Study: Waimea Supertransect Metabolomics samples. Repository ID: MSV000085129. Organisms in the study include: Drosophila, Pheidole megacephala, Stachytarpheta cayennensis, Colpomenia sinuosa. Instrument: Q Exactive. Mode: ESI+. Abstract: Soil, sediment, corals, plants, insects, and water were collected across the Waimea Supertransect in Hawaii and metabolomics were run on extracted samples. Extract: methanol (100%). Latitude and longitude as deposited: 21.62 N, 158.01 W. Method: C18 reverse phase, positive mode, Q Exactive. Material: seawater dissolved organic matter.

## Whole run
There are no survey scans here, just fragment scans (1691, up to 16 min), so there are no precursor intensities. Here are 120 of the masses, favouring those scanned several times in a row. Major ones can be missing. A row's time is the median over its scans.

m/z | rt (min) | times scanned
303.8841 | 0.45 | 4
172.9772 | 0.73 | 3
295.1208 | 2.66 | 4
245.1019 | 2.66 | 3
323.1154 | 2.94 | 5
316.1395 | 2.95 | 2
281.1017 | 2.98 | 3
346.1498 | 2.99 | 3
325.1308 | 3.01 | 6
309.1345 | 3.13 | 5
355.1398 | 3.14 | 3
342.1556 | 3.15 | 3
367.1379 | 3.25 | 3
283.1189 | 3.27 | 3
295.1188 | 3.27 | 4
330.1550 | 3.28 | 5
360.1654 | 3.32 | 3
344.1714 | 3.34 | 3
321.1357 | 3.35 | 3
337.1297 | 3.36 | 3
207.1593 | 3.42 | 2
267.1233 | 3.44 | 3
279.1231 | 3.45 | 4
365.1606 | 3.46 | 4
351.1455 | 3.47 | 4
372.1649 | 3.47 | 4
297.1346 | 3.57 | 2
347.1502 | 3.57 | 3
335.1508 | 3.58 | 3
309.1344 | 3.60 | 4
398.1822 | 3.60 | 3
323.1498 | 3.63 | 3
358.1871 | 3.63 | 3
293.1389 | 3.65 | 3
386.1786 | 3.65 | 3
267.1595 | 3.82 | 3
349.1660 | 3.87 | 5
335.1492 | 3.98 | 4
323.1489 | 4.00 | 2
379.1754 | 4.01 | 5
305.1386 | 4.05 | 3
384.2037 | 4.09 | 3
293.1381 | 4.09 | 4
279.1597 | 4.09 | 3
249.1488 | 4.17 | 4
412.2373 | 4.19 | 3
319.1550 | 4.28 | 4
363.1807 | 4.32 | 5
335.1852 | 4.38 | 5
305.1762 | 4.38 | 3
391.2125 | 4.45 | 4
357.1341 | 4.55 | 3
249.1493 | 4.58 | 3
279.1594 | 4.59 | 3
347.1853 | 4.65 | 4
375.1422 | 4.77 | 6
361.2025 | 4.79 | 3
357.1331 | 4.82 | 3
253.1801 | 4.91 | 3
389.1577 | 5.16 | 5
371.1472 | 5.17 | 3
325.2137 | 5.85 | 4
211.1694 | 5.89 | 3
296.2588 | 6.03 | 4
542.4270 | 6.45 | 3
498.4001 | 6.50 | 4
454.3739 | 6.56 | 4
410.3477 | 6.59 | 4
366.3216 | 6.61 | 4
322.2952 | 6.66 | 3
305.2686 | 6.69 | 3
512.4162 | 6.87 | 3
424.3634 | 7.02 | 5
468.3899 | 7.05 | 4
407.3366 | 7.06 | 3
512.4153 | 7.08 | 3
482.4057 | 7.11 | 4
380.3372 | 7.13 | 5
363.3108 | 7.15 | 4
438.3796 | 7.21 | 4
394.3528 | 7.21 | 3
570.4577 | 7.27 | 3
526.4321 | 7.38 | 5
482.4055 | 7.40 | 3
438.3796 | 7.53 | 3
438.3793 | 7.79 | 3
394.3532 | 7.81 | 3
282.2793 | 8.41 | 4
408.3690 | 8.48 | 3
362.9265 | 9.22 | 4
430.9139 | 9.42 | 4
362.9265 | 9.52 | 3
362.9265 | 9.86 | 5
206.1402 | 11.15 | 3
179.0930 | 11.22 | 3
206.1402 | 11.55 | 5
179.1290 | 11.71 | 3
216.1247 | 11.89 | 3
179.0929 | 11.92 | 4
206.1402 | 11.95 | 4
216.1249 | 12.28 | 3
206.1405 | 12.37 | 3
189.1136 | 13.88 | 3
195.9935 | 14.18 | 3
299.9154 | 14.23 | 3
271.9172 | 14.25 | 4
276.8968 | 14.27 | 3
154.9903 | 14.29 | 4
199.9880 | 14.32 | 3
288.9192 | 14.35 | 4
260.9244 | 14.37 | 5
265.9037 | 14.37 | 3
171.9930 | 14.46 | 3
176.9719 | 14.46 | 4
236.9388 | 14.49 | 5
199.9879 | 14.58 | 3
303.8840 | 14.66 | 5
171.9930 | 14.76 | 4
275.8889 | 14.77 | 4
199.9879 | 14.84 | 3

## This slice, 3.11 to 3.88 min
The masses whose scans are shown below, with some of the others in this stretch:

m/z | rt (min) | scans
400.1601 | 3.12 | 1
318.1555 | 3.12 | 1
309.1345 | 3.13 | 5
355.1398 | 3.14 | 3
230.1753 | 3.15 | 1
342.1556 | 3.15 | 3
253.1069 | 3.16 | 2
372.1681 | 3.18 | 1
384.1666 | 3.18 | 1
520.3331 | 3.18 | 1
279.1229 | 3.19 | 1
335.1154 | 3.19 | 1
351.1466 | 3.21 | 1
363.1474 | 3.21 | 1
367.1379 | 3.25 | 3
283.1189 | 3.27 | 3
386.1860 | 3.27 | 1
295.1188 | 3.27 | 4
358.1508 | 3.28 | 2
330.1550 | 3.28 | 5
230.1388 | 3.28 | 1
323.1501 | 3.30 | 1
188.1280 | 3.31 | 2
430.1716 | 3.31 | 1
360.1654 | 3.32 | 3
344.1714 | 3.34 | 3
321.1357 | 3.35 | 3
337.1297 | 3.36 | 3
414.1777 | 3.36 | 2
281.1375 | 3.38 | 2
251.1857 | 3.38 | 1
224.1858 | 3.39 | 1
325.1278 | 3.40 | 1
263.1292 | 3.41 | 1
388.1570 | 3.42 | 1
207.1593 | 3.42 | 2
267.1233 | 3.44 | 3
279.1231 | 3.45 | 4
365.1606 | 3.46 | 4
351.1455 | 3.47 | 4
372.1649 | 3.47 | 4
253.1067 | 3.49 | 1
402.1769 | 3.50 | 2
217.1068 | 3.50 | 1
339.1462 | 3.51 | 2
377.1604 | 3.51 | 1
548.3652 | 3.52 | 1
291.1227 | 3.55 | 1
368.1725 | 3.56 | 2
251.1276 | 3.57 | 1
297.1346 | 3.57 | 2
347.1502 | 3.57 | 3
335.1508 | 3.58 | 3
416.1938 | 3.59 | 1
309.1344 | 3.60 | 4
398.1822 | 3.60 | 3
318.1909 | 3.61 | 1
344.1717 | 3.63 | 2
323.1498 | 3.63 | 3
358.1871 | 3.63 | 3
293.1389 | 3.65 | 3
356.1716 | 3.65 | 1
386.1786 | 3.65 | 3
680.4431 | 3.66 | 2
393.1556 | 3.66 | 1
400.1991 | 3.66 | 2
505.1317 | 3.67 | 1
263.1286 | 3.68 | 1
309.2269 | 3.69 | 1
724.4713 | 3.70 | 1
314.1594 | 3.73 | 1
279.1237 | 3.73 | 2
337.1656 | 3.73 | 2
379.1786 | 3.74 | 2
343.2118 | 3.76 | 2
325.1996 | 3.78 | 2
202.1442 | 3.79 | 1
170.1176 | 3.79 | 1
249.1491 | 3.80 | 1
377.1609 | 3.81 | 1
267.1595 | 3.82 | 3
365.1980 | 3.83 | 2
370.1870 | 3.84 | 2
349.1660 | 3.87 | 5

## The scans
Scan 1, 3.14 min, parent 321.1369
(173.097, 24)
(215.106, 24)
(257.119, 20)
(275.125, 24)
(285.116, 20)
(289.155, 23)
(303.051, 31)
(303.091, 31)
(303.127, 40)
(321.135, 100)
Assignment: [M+H]+ of C15H17FN4O3; best candidate, uncertain: enoxacin, CCn1cc(C(=O)O)c(=O)c2cc(F)c(N3CCNCC3)nc21. A better scan would help confirm this.
Ranked candidates for C15H17FN4O3 [M+H]+: 52% enoxacin, CCn1cc(C(=O)O)c(=O)c2cc(F)c(N3CCNCC3)nc21; 48% other
Assigned peaks: 173.097 C12H13O+; 215.106 C12H13N3O+•; 257.119 C11H16FN3O3+•; 285.116 C15H14FN4O+ (loss of 2 H2O); 303.127 C15H16FN4O2+ (loss of H2O); 321.135 C15H18FN4O3+ (precursor)

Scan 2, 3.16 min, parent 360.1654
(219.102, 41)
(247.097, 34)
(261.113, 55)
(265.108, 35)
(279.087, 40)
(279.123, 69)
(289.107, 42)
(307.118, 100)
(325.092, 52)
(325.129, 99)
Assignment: Ion C16H26NO8+, likely [M+NH4]+ of C16H22O8; structure open.
Assigned peaks: 219.102 C13H15O3+; 247.097 C14H15O4+; 261.113 C15H17O4+; 265.108 C14H17O5+; 279.087 C14H15O6+; 279.123 C15H19O5+; 289.107 C16H17O5+; 307.118 C16H19O6+ (loss of 2 H2O + NH3); 325.129 C16H21O7+ (loss of H2O + NH3)

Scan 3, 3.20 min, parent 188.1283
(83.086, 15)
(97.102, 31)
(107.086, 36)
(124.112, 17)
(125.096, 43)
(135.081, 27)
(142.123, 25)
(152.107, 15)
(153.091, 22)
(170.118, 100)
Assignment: [M+H]+ of C9H17NO3; best candidate, uncertain: 9-amino-9-oxononanoic acid, NC(=O)CCCCCCCC(=O)O.
Ranked candidates for C9H17NO3 [M+H]+: 53% 9-amino-9-oxononanoic acid, NC(=O)CCCCCCCC(=O)O; 7% 8-amino-7-oxononanoic acid, CC(N)C(=O)CCCCCC(=O)O; 5% 8-amino-2-methyl-8-oxooctanoic acid, CC(CCCCCC(N)=O)C(=O)O; 35% other
Assigned peaks: 83.086 C6H11+; 97.102 C7H13+ (loss of C2H5NO3); 107.086 C8H11+; 124.112 C8H14N+ (loss of CH2O2 + H2O); 125.096 C8H13O+ (loss of CH5NO2); 135.081 C9H11O+ (loss of 2 H2O + NH3); 142.123 C8H16NO+ (loss of CH2O2); 152.107 C9H14NO+ (loss of 2 H2O); 153.091 C9H13O2+ (loss of H2O + NH3); 170.118 C9H16NO2+ (loss of H2O)

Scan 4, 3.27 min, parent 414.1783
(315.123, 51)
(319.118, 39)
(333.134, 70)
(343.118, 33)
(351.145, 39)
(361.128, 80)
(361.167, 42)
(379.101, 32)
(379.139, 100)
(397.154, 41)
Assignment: The ion is C19H28NO9+.
Assigned peaks: 315.123 C18H19O5+; 319.118 C17H19O6+; 333.134 C18H21O6+; 343.118 C19H19O6+; 351.145 C18H23O7+ (loss of CH5NO2); 361.128 C19H21O7+ (loss of 2 H2O + NH3); 379.139 C19H23O8+ (loss of H2O + NH3)

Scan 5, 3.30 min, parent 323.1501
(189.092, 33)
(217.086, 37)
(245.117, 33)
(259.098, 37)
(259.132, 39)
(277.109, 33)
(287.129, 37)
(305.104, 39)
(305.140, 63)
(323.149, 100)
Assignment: Ion C17H23O6+, likely [M+H]+ of C17H22O6; structure open.
Assigned peaks: 189.092 C12H13O2+; 217.086 C13H13O3+; 259.098 C15H15O4+; 277.109 C15H17O5+ (loss of C2H6O); 287.129 C17H19O4+ (loss of 2 H2O); 305.140 C17H21O5+ (loss of H2O); 323.149 C17H23O6+ (precursor)

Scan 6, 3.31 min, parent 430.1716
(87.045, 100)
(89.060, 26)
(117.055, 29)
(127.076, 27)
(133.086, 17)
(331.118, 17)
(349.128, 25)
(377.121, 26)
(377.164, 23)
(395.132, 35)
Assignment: Ion C19H28NO10+, likely [M+NH4]+ of C19H24O10; structure open.
Assigned peaks: 87.045 C4H7O2+; 89.060 C4H9O2+; 117.055 C5H9O3+; 127.076 C7H11O2+; 133.086 C6H13O3+; 331.118 C18H19O6+; 349.128 C18H21O7+

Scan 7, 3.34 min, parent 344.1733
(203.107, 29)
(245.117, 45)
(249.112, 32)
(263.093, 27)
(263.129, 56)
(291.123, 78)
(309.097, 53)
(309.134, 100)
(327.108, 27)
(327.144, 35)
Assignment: Formula: undetermined. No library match.

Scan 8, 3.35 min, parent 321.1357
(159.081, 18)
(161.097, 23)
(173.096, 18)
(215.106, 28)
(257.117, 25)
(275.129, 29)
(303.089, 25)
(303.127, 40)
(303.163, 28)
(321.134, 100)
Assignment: Neutral losses: H2O to 303.127. Formula: undetermined. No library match.

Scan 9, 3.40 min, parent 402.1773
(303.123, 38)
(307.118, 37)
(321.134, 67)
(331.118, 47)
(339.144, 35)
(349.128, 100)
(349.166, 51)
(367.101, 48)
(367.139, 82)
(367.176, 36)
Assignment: Ion C18H28NO9+, likely [M+NH4]+ of C18H24O9; structure open. A better scan would help confirm this.
Assigned peaks: 303.123 C17H19O5+; 307.118 C16H19O6+; 321.134 C17H21O6+; 331.118 C18H19O6+; 339.144 C17H23O7+ (loss of CH5NO2); 349.128 C18H21O7+ (loss of 2 H2O + NH3); 367.139 C18H23O8+ (loss of H2O + NH3)

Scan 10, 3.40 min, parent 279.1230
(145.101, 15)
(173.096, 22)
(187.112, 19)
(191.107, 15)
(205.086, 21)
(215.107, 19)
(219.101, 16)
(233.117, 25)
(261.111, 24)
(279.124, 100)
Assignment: The ion is C15H19O5+.
Assigned peaks: 145.101 C11H13+; 173.096 C12H13O+; 187.112 C13H15O+ (loss of C2H4O4); 191.107 C12H15O2+ (loss of C3H4O3); 205.086 C12H13O3+ (loss of C3H6O2); 215.107 C14H15O2+ (loss of CH2O2 + H2O); 279.124 C15H19O5+ (precursor)

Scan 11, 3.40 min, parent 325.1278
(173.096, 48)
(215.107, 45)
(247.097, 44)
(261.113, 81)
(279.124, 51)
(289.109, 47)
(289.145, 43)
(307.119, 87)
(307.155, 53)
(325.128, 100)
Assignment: This mass peaks at the same time as that of scan 2, and together they fit one molecule, C16H22O8, as [M+NH4]+ there and [M+H-H2O]+ here. So this ion is probably C16H21O7+.
Assigned peaks: 173.096 C12H13O+; 215.107 C14H15O2+; 247.097 C14H15O4+ (loss of C2H6O3); 261.113 C15H17O4+ (loss of CH2O2 + H2O); 279.124 C15H19O5+ (loss of CH2O2); 289.109 C16H17O5+ (loss of 2 H2O); 307.119 C16H19O6+ (loss of H2O); 325.128 C16H21O7+ (precursor)

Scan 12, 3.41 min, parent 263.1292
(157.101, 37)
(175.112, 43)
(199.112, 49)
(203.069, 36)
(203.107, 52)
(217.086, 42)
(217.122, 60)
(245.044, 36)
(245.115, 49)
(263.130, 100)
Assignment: Ion formula probably C15H19O4+.
Assigned peaks: 157.101 C12H13+; 175.112 C12H15O+ (loss of C3H4O3); 199.112 C14H15O+ (loss of CH2O2 + H2O); 203.107 C13H15O2+ (loss of C2H4O2); 217.086 C13H13O3+ (loss of C2H6O); 263.130 C15H19O4+ (precursor)

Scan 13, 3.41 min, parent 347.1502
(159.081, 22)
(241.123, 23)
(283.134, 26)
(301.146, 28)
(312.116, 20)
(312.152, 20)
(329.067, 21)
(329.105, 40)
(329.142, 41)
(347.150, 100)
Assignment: The ion is C19H23O6+. Another ion of the same compound would help confirm this.
Assigned peaks: 159.081 C11H11O+; 241.123 C16H17O2+; 283.134 C18H19O3+ (loss of CH2O2 + H2O); 301.146 C18H21O4+ (loss of CH2O2); 347.150 C19H23O6+ (precursor)

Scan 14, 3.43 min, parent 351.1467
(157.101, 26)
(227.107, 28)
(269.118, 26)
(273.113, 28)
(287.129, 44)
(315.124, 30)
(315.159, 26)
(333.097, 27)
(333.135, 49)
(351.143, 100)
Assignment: Reads as calcium adduct ion (CaC15H28O5Na+).

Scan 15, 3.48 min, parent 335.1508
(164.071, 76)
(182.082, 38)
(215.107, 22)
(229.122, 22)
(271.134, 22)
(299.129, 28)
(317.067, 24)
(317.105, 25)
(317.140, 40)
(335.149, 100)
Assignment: The ion is C18H23O6+.
Assigned peaks: 215.107 C14H15O2+; 229.122 C15H17O2+; 271.134 C17H19O3+ (loss of CH2O2 + H2O); 299.129 C18H19O4+ (loss of 2 H2O); 317.140 C18H21O5+ (loss of H2O); 335.149 C18H23O6+ (precursor)

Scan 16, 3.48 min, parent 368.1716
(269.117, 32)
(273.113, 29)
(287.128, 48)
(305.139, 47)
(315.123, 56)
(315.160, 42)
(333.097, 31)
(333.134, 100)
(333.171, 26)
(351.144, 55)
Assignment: Ion C18H26NO7+, likely [M+NH4]+ of C18H22O7; structure open.
Assigned peaks: 269.117 C17H17O3+; 273.113 C16H17O4+; 287.128 C17H19O4+; 305.139 C17H21O5+ (loss of CH5NO2); 315.123 C18H19O5+ (loss of 2 H2O + NH3); 333.134 C18H21O6+ (loss of H2O + NH3); 351.144 C18H23O7+ (loss of NH3)

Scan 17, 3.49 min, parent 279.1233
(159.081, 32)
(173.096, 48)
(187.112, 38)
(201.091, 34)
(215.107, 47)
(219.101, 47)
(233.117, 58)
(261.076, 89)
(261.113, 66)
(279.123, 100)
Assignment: The ion is C15H19O5+.
Assigned peaks: 159.081 C11H11O+; 173.096 C12H13O+; 187.112 C13H15O+ (loss of C2H4O4); 201.091 C13H13O2+ (loss of C2H6O3); 215.107 C14H15O2+ (loss of CH2O2 + H2O); 233.117 C14H17O3+ (loss of CH2O2); 261.113 C15H17O4+ (loss of H2O); 279.123 C15H19O5+ (precursor)

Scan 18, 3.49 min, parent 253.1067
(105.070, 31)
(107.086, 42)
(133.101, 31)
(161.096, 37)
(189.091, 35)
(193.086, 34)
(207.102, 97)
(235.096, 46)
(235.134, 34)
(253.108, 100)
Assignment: The ion is C13H17O5+.
Assigned peaks: 105.070 C8H9+; 107.086 C8H11+; 133.101 C10H13+; 161.096 C11H13O+ (loss of C2H4O4); 189.091 C12H13O2+ (loss of CH2O2 + H2O); 193.086 C11H13O3+ (loss of C2H4O2); 207.102 C12H15O3+ (loss of CH2O2); 235.096 C13H15O4+ (loss of H2O); 253.108 C13H17O5+ (precursor)

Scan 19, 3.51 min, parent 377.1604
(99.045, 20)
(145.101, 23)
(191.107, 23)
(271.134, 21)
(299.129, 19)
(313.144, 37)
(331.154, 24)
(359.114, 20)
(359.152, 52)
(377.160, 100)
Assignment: Ion C20H25O7+, likely [M+H]+ of C20H24O7; structure open.
Assigned peaks: 99.045 C5H7O2+; 145.101 C11H13+; 191.107 C12H15O2+; 271.134 C17H19O3+; 299.129 C18H19O4+ (loss of C2H6O3); 313.144 C19H21O4+ (loss of CH2O2 + H2O); 331.154 C19H23O5+ (loss of CH2O2); 377.160 C20H25O7+ (precursor)

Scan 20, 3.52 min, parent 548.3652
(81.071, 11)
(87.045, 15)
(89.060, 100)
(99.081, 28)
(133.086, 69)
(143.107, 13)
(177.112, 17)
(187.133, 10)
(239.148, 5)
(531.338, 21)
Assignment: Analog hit: undecaethylene glycol | OCCOCCOCCOCCOCCOCCOCCOCCOCCOCCOCCO | [M+NH4]+ | delta +28.0313 | +C2H4. So [M+NH4]+ of C24H50O12. The link is tentative.
Assigned peaks: 87.045 C4H7O2+; 89.060 C4H9O2+; 133.086 C6H13O3+; 177.112 C8H17O4+; 531.338 C24H51O12+ (loss of NH3)

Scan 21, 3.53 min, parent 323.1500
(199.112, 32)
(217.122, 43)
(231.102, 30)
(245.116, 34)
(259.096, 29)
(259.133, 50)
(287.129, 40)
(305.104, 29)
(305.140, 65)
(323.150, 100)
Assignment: Ion C17H23O6+, likely [M+H]+ of C17H22O6; structure open.
Assigned peaks: 199.112 C14H15O+; 217.122 C14H17O2+; 231.102 C14H15O3+ (loss of C3H8O3); 259.133 C16H19O3+ (loss of CH2O2 + H2O); 287.129 C17H19O4+ (loss of 2 H2O); 305.140 C17H21O5+ (loss of H2O); 323.150 C17H23O6+ (precursor)

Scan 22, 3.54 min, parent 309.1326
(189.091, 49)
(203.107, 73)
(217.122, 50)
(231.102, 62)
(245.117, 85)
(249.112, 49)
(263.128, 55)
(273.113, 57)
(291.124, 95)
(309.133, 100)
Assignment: Ion C16H21O6+, likely [M+H]+ of C16H20O6; structure open.
Assigned peaks: 189.091 C12H13O2+; 203.107 C13H15O2+; 217.122 C14H17O2+ (loss of C2H4O4); 231.102 C14H15O3+ (loss of C2H6O3); 263.128 C15H19O4+ (loss of CH2O2); 273.113 C16H17O4+ (loss of 2 H2O); 291.124 C16H19O5+ (loss of H2O); 309.133 C16H21O6+ (precursor)

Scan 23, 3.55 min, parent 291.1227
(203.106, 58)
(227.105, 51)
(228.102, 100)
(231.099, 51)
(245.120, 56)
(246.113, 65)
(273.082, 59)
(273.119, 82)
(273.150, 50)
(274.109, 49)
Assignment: Formula: undetermined. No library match.

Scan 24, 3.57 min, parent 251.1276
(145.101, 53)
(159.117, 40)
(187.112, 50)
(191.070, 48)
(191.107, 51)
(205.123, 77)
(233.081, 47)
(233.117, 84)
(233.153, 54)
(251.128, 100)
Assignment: Ion C14H19O4+, likely [M+H]+ of C14H18O4; structure open.
Assigned peaks: 145.101 C11H13+; 159.117 C12H15+ (loss of C2H4O4); 187.112 C13H15O+ (loss of CH2O2 + H2O); 191.070 C11H11O3+ (loss of C3H8O); 191.107 C12H15O2+ (loss of C2H4O2); 205.123 C13H17O2+ (loss of CH2O2); 233.117 C14H17O3+ (loss of H2O); 251.128 C14H19O4+ (precursor)

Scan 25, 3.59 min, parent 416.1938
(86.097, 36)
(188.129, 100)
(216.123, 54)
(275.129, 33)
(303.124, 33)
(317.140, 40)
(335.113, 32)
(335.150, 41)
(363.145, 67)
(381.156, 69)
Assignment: Low-mass fragments fit 86.097 C5H12N+. Commonly read as 86.097 (leucine or isoleucine immonium), though other structures fit. Formula: undetermined. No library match.

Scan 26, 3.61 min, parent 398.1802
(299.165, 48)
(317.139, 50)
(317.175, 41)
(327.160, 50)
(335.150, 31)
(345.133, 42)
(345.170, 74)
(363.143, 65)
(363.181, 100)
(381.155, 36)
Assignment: Ion C19H28NO8+, likely [M+NH4]+ of C19H24O8; structure open.
Assigned peaks: 317.139 C18H21O5+; 335.150 C18H23O6+ (loss of CH5NO2); 345.133 C19H21O6+ (loss of 2 H2O + NH3); 363.143 C19H23O7+ (loss of H2O + NH3); 381.155 C19H25O8+ (loss of NH3)

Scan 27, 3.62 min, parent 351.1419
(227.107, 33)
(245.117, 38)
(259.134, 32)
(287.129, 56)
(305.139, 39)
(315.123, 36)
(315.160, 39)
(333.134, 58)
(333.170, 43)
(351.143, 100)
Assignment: Ion formula probably C14H27N2O4S2+. The call may need more than this one scan.

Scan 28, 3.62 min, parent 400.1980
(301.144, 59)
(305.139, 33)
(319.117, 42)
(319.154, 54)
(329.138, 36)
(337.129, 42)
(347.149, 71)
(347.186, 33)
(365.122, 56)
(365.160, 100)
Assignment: Ion C19H30NO8+, likely [M+NH4]+ of C19H26O8; structure open.
Assigned peaks: 301.144 C18H21O4+; 305.139 C17H21O5+; 319.117 C17H19O6+; 319.154 C18H23O5+; 329.138 C19H21O5+; 337.129 C17H21O7+; 347.149 C19H23O6+ (loss of 2 H2O + NH3); 365.160 C19H25O7+ (loss of H2O + NH3)

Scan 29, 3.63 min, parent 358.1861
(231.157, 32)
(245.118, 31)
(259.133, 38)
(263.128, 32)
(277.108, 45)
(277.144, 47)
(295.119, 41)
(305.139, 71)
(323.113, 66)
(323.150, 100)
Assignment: Ion C17H28NO7+, likely [M+NH4]+ of C17H24O7; structure open.
Ranked candidates for C17H24O7 [M+NH4]+: 14% COC(=O)CC1C(=O)OC2OC3(C)CCC4C(C)CCC1C24OO3; 86% other
Assigned peaks: 245.118 C15H17O3+; 263.128 C15H19O4+; 277.108 C15H17O5+; 277.144 C16H21O4+; 295.119 C15H19O6+; 305.139 C17H21O5+ (loss of 2 H2O + NH3); 323.150 C17H23O6+ (loss of H2O + NH3)

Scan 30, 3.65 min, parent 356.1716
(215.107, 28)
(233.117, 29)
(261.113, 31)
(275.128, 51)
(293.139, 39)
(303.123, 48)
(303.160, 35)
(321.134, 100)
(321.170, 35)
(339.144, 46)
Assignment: Ion C17H26NO7+, likely [M+NH4]+ of C17H22O7; structure open.
Assigned peaks: 215.107 C14H15O2+; 233.117 C14H17O3+; 261.113 C15H17O4+; 275.128 C16H19O4+; 293.139 C16H21O5+ (loss of CH5NO2); 303.123 C17H19O5+ (loss of 2 H2O + NH3); 321.134 C17H21O6+ (loss of H2O + NH3); 339.144 C17H23O7+ (loss of NH3)

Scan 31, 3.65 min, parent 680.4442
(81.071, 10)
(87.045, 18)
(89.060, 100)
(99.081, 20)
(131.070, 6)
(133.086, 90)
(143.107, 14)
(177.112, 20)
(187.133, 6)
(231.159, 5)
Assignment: Ion C30H66NO15+, likely [M+NH4]+ of C30H62O15; structure open. Class: Organooxygen compounds.
Ranked candidates for C30H62O15 [M+NH4]+: 10% CCC(COCCOCCOCCOCCO)(COCCOCCOCCOCCO)COCCOCCOCCOCCO (in silico); 4% OCCOCCOCCOCCOCCOCCOCCCCOCCOCCOCCOCCOCCOCCOCCO; 86% other
Assigned peaks: 81.071 C6H9+; 87.045 C4H7O2+; 89.060 C4H9O2+; 99.081 C6H11O+; 131.070 C6H11O3+; 133.086 C6H13O3+; 143.107 C8H15O2+; 177.112 C8H17O4+; 187.133 C10H19O3+; 231.159 C12H23O4+

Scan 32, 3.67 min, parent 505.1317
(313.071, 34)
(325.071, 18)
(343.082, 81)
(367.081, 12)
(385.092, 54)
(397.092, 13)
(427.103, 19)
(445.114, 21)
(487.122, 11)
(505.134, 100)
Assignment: Neutral losses: H2O to 487.122, C6H12O6 to 325.071. Ranked ion formulas (unconfirmed): C22H26NaO12+ 0.73; C28H25O7S+ 0.25. If right, neutral C22H26O12, [M+Na]+. Assuming C22H26NaO12+: fragments: 487.122 C22H24NaO11+, 445.114 C22H21O10+, 325.071 C16H14NaO6+. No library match. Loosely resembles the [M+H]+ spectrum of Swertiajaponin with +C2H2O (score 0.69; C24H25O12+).

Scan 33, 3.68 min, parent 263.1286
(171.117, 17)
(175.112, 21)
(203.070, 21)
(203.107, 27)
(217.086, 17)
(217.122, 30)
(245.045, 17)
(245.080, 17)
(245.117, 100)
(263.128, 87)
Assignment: The ion is C15H19O4+.
Assigned peaks: 171.117 C13H15+ (loss of C2H4O4); 175.112 C12H15O+ (loss of C3H4O3); 203.070 C12H11O3+ (loss of C3H8O); 203.107 C13H15O2+ (loss of C2H4O2); 217.086 C13H13O3+ (loss of C2H6O); 217.122 C14H17O2+ (loss of CH2O2); 245.117 C15H17O3+ (loss of H2O); 263.128 C15H19O4+ (precursor)

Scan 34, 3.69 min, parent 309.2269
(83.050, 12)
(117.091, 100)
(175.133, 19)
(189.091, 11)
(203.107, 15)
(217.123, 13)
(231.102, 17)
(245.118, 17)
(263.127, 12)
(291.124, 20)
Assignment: Ion C15H33O6+, likely [M+H]+ of C15H32O6; structure open.
Assigned peaks: 83.050 C5H7O+; 117.091 C6H13O2+; 175.133 C9H19O3+

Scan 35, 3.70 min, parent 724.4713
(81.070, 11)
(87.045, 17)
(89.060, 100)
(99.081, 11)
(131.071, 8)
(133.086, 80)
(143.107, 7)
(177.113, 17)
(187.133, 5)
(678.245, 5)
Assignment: Ion formula probably C32H70NO16+.
Ranked candidates for C32H66O16 [M+NH4]+: 11% OCCOCCOCCOCCOCCOCCOCCOCCCCOCCOCCOCCOCCOCCOCCOCCO (in silico); 4% CCOCCOCCOCCOCCOCCOCCOCCOCCOCCOCCOCCOCCOCCOCCOCCO; 85% other
Assigned peaks: 81.070 C6H9+; 87.045 C4H7O2+; 89.060 C4H9O2+; 99.081 C6H11O+; 131.071 C6H11O3+; 133.086 C6H13O3+; 143.107 C8H15O2+; 177.113 C8H17O4+; 187.133 C10H19O3+

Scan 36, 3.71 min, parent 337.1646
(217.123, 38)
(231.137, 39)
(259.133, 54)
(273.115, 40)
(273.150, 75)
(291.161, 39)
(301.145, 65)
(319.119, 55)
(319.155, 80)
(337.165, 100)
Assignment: The ion is C18H25O6+.
Assigned peaks: 217.123 C14H17O2+; 259.133 C16H19O3+ (loss of C2H6O3); 273.150 C17H21O3+ (loss of CH2O2 + H2O); 291.161 C17H23O4+ (loss of CH2O2); 301.145 C18H21O4+ (loss of 2 H2O); 319.155 C18H23O5+ (loss of H2O); 337.165 C18H25O6+ (precursor)

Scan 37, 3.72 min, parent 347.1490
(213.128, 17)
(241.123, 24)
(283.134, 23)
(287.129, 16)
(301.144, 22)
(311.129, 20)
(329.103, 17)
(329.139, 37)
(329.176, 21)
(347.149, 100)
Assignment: The ion is C19H23O6+.
Assigned peaks: 213.128 C15H17O+; 241.123 C16H17O2+; 283.134 C18H19O3+ (loss of CH2O2 + H2O); 287.129 C17H19O4+ (loss of C2H4O2); 301.144 C18H21O4+ (loss of CH2O2); 311.129 C19H19O4+ (loss of 2 H2O); 329.139 C19H21O5+ (loss of H2O); 347.149 C19H23O6+ (precursor)

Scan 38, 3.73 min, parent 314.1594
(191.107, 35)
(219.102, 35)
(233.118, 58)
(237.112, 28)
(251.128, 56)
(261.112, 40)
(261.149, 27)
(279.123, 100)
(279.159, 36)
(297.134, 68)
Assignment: Ion C15H24NO6+, likely [M+NH4]+ of C15H20O6; structure open.
Assigned peaks: 191.107 C12H15O2+; 219.102 C13H15O3+; 233.118 C14H17O3+; 237.112 C13H17O4+ (loss of C2H7NO2); 251.128 C14H19O4+ (loss of CH5NO2); 261.112 C15H17O4+ (loss of 2 H2O + NH3); 279.123 C15H19O5+ (loss of H2O + NH3); 297.134 C15H21O6+ (loss of NH3)

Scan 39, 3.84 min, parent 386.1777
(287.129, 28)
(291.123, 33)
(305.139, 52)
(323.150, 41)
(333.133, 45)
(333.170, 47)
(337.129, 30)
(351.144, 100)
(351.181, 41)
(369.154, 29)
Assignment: Reads as calcium adduct ion (CaC18H33NO3Cl+).

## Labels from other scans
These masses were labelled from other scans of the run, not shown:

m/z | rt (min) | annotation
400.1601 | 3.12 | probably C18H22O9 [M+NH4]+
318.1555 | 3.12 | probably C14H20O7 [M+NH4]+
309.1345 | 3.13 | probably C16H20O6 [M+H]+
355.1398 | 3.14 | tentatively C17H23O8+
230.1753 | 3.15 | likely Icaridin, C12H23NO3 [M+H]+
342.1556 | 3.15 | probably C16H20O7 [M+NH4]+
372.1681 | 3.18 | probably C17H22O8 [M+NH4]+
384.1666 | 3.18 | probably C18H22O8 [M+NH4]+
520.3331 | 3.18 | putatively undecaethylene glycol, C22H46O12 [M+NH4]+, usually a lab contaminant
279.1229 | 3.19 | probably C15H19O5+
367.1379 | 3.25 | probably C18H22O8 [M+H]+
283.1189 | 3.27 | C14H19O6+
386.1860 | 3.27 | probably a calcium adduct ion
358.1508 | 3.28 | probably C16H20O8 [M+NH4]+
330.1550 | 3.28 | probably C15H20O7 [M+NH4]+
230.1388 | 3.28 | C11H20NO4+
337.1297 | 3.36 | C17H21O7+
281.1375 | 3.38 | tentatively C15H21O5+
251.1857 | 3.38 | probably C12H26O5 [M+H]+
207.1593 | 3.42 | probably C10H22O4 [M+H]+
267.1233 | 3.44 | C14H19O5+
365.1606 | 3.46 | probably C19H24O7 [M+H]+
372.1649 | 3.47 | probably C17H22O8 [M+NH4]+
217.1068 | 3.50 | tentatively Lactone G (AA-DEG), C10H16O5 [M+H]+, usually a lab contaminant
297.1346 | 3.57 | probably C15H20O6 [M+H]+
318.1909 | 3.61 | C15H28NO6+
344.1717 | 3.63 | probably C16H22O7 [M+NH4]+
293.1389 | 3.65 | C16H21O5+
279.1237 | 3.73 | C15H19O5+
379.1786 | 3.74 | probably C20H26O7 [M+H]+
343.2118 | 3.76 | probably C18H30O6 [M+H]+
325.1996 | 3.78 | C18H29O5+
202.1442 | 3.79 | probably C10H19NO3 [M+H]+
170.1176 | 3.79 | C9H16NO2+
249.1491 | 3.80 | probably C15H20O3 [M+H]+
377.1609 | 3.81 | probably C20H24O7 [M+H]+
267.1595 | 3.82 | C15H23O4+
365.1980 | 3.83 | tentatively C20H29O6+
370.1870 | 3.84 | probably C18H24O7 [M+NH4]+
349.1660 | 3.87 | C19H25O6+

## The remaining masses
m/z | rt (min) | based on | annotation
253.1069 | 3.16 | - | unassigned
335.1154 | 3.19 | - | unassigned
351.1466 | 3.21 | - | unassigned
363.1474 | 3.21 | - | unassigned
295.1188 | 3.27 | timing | probably [M+H-H2O]+ of the molecule that gives 330.1550 (C15H20O7)
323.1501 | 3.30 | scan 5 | probably C17H22O6 [M+H]+
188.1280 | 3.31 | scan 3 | tentatively 9-amino-9-oxononanoic acid, C9H17NO3 [M+H]+
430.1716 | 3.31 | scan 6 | probably C19H24O10 [M+NH4]+
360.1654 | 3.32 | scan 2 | probably C16H22O8 [M+NH4]+
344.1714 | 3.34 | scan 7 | unassigned
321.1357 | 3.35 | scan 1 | tentatively enoxacin, C15H17FN4O3 [M+H]+
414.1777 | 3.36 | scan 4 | C19H28NO9+
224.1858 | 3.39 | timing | probably [M+NH4]+ of the molecule that gives 207.1593 (C10H22O4)
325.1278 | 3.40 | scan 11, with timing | probably [M+H-H2O]+ of the molecule that gives 360.1654 (C16H22O8)
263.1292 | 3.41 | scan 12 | tentatively C15H19O4+
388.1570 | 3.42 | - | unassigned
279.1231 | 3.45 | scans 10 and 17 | C15H19O5+
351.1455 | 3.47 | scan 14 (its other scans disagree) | probably a calcium adduct ion
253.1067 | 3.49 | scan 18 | C13H17O5+
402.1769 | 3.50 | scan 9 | probably C18H24O9 [M+NH4]+
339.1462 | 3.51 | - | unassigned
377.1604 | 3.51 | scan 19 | probably C20H24O7 [M+H]+
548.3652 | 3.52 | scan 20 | probably C24H50O12 [M+NH4]+, in a PEG-type series, so probably a contaminant
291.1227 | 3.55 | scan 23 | unassigned
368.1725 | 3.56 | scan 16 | probably C18H22O7 [M+NH4]+
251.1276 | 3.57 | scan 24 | probably C14H18O4 [M+H]+
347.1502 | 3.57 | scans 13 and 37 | probably C19H23O6+
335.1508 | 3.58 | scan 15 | C18H23O6+
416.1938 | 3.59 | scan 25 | unassigned
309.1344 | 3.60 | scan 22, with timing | probably [M+H-H2O]+ of the molecule that gives 344.1717 (C16H22O7)
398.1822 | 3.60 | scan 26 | probably C19H24O8 [M+NH4]+
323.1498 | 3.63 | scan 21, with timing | probably [M+H-H2O]+ of the molecule that gives 358.1871 (C17H24O7)
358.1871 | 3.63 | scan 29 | probably C17H24O7 [M+NH4]+
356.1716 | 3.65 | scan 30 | probably C17H22O7 [M+NH4]+
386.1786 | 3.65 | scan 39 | probably a calcium adduct ion
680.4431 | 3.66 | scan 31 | probably C30H62O15 [M+NH4]+, in a PEG-type series, so probably a contaminant
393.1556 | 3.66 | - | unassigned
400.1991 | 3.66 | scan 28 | probably C19H26O8 [M+NH4]+
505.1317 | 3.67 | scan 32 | unassigned
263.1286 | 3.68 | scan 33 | C15H19O4+
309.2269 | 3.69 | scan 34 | probably C15H32O6 [M+H]+
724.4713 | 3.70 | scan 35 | tentatively C32H70NO16+, in a PEG-type series, so probably a contaminant
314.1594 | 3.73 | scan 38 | probably C15H20O6 [M+NH4]+
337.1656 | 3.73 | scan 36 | C18H25O6+

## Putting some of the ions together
- At 3.28 min, 2 masses probably come from one molecule, C15H20O7: 330.1550 [M+NH4]+ and 295.1188 [M+H-H2O]+.
- At 3.32 min, 2 masses probably come from one molecule, C16H22O8: 360.1654 [M+NH4]+ and 325.1278 [M+H-H2O]+.
- At 3.42 min, 2 masses probably come from one molecule, C10H22O4: 207.1593 [M+H]+ and 224.1858 [M+NH4]+.
- At 3.63 min, 2 masses probably come from one molecule, C16H22O7: 344.1717 [M+NH4]+ and 309.1344 [M+H-H2O]+.
- At 3.63 min, 2 masses probably come from one molecule, C17H24O7: 358.1871 [M+NH4]+ and 323.1498 [M+H-H2O]+.